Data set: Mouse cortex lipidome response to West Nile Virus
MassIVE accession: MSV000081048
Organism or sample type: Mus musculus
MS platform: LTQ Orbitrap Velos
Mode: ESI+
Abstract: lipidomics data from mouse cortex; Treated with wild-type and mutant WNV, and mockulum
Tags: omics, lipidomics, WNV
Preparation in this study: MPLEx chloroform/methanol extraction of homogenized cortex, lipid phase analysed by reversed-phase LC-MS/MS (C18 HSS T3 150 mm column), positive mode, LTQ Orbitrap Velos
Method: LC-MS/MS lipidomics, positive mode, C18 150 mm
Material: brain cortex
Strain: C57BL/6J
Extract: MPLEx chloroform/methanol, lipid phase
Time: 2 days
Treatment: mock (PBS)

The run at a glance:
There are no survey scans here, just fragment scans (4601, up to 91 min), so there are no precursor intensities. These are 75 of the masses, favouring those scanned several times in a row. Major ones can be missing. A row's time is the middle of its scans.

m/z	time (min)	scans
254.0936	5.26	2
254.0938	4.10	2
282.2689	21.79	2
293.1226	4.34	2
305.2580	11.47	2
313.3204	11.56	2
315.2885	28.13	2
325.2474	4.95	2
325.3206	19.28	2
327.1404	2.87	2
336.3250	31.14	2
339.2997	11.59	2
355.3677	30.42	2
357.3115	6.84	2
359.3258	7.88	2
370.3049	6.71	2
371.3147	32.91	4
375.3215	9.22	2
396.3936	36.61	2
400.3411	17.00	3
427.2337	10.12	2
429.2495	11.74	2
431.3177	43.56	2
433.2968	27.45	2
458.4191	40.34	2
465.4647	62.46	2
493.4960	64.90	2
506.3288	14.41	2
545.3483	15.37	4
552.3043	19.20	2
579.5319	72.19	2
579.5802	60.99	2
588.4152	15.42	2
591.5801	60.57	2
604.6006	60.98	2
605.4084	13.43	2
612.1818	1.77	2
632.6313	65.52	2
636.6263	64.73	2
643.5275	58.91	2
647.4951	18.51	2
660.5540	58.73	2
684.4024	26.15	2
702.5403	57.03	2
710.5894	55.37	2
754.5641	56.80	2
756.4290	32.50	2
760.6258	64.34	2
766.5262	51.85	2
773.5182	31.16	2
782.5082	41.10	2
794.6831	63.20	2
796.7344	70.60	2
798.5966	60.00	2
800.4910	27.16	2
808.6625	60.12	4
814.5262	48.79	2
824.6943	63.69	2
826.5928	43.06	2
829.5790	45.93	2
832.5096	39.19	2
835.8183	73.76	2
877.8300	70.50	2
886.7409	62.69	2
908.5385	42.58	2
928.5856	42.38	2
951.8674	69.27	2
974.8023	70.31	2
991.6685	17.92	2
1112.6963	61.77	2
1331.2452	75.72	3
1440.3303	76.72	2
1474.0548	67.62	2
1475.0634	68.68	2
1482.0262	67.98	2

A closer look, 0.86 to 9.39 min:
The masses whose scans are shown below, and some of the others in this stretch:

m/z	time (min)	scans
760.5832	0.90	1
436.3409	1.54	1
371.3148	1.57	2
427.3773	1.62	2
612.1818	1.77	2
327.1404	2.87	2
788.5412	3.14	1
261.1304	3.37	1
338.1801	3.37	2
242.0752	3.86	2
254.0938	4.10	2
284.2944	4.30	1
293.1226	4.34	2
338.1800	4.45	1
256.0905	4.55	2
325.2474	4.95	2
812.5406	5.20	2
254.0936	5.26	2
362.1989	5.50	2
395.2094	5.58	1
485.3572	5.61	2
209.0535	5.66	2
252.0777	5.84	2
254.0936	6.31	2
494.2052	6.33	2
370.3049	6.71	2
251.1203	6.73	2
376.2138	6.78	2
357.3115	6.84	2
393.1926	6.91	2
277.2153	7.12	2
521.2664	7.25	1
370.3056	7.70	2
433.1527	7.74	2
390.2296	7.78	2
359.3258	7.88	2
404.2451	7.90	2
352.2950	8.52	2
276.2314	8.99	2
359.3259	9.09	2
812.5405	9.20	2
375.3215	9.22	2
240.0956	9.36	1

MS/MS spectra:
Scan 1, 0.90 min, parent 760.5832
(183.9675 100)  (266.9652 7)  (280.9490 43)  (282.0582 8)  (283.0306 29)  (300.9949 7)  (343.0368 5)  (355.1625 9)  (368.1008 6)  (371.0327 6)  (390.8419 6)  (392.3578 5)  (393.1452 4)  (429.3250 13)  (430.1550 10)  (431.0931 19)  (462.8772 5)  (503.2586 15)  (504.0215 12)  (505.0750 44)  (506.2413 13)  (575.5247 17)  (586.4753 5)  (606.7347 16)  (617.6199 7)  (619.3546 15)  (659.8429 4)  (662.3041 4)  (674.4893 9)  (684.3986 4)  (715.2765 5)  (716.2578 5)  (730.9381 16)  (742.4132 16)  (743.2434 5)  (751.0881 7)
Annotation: Best ion formula, uncertain: C42H83NO8P+. Much of the strong signal is not assigned to this ion.

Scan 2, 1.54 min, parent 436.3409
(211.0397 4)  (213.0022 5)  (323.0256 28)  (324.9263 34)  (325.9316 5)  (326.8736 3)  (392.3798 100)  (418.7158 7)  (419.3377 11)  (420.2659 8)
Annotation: Best ion formula, uncertain: C26H46NO4+. Much of the strong signal is not assigned to this ion.

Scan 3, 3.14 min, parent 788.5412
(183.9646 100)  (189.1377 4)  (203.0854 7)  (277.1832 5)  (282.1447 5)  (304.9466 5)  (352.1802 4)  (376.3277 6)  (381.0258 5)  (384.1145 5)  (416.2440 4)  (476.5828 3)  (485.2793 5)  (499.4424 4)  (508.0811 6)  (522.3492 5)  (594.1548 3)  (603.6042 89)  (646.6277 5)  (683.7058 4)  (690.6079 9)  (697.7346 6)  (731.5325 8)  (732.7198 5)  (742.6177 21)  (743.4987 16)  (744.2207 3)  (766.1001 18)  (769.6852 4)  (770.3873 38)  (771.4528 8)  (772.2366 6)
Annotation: Best ion formula, uncertain: C42H79NO10P+. (p = 0.88).
Annotated peaks:
  183.9646 C2H3NO7P+
  203.0854 C16H11+
  603.6042 C41H79O2+

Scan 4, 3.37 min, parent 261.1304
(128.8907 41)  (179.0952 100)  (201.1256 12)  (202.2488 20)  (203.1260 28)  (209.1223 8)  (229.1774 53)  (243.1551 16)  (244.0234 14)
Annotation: The ion is C10H22NaO6+. Another ion of the same compound would help confirm this.

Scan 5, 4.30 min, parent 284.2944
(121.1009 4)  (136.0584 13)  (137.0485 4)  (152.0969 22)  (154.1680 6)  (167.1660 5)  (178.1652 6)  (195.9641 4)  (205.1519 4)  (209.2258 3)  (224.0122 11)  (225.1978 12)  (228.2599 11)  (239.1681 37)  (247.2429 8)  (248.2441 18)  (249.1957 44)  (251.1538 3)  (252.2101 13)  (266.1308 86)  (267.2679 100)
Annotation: Best ion formula, uncertain: C18H38NO+.

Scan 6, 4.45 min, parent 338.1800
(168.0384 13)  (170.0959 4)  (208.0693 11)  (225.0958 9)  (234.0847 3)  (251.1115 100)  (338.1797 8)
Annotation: Best ion formula, uncertain: C18H27ClN3O+. The selected precursor is its M+2 isotope peak.

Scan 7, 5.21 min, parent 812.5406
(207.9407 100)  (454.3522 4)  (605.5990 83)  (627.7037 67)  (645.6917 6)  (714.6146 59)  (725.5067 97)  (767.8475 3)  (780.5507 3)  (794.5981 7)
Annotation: Best ion formula, uncertain: C44H79NO10P+.

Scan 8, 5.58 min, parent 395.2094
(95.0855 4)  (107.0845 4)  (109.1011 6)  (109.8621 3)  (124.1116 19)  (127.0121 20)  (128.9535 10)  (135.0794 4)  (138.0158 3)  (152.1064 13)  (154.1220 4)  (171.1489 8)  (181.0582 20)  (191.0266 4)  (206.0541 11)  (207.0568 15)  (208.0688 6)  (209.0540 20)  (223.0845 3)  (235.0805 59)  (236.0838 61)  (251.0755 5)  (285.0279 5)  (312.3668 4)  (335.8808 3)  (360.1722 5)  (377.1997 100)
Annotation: Neutral losses: H2O to 377.1997. Small ions: 171.1489 C9H19N2O+, 124.1116 C8H14N+, 109.1011 C8H13+. No formula scored well. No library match.

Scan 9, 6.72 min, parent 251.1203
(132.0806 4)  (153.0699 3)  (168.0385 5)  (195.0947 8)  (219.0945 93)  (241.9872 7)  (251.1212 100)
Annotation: Neutral losses: CH4O to 219.0945. Formula candidates: C13H19N2OS+ 0.73. The first would be C13H18N2OS as [M+H]+. Under C13H19N2OS+: fragments: 219.0945 C12H15N2S+, 195.0947 C10H15N2S+, 132.0806 C9H10N+. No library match.

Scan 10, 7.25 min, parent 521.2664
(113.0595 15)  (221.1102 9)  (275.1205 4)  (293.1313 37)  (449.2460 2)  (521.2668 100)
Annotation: Formula candidates: C27H41N2O6S+ 0.63. Under C27H41N2O6S+: assigned product ions: 449.2460 C24H37N2O4S+, 293.1313 C15H21N2O2S+, 275.1205 C15H19N2OS+, 221.1102 C12H17N2S+, 113.0595 C6H9O2+. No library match.

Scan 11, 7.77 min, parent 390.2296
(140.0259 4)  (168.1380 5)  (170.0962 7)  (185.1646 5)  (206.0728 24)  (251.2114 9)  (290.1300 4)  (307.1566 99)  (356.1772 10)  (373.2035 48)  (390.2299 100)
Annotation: Neutral losses: NH3 to 373.2035. Formula candidates: C22H33ClN3O+ 0.57. The first would be C22H32ClN3O as [M+H]+. Under C22H33ClN3O+: fragments: 373.2035 C22H30ClN2O+, 307.1566 C17H24ClN2O+, 290.1300 C17H21ClNO+, 251.2114 C15H27N2O+, 206.0728 C12H13ClN+, 185.1646 C10H21N2O+, 170.0962 C12H12N+, 168.1380 C10H18NO+. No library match.

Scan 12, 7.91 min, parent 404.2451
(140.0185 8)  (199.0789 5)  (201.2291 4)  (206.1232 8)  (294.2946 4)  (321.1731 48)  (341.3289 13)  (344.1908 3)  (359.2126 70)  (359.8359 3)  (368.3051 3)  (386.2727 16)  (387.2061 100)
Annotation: Formula candidates: C20H38NO5S+ 0.27. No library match.

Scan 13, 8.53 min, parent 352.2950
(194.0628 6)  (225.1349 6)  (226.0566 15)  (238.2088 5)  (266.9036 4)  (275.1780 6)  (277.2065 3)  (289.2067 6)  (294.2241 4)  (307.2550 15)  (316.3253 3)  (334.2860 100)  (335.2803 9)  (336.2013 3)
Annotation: Neutral losses: H2O to 334.2860. Formula candidates: C20H38N3O2+ 0.60. The first would be C20H37N3O2 as [M+H]+. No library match.

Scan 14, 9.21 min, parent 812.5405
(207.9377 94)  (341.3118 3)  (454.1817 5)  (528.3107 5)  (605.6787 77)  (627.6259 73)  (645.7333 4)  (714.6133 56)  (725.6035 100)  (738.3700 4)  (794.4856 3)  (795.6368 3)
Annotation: Best ion formula, uncertain: C44H79NO10P+. Much of the strong signal is not assigned to this ion.

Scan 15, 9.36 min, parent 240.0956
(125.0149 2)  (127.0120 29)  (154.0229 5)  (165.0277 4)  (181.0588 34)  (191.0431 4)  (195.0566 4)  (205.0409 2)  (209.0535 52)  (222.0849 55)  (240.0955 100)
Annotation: Best ion formula, uncertain: C13H17ClNO+. The selected precursor is its M+2 isotope peak.

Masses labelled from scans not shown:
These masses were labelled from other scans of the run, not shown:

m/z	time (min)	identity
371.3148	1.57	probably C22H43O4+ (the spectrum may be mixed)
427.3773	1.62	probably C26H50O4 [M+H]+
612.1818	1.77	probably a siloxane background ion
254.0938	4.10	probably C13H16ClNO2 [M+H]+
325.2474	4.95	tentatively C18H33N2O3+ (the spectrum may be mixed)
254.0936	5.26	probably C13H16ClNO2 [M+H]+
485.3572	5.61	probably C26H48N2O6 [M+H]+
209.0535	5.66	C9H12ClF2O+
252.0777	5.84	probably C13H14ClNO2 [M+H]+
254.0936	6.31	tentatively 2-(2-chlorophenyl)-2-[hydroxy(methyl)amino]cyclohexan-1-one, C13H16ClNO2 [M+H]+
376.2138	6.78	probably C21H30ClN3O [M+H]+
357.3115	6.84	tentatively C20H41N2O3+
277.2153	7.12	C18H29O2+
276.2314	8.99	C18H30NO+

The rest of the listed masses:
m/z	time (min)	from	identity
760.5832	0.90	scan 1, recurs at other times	tentatively C42H83NO8P+ (the spectrum may be mixed) (perhaps background, or a peak's tail)
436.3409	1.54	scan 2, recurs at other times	tentatively C26H46NO4+ (the spectrum may be mixed) (perhaps background, or a peak's tail)
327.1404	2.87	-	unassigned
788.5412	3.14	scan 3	tentatively C42H79NO10P+
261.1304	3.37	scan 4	probably C10H22NaO6+
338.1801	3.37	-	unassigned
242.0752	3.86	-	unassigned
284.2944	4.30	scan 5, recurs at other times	tentatively C18H38NO+ (perhaps background, or a peak's tail)
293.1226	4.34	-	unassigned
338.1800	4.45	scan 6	perhaps an isotope peak of C18H27ClN3O+
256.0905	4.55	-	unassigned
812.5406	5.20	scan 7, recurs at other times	tentatively C44H79NO10P+ (perhaps background, or a peak's tail)
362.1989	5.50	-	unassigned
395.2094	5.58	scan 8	unassigned
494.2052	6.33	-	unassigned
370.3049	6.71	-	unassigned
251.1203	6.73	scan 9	unassigned
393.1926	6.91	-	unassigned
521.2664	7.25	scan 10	unassigned
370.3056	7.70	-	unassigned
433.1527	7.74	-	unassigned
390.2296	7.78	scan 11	unassigned
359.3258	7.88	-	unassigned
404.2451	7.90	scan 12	unassigned
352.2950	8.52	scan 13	unassigned
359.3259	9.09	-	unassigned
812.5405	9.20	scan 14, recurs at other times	tentatively C44H79NO10P+ (the spectrum may be mixed) (perhaps background, or a peak's tail)
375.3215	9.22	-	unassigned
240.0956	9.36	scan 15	perhaps an isotope peak of C13H17ClNO+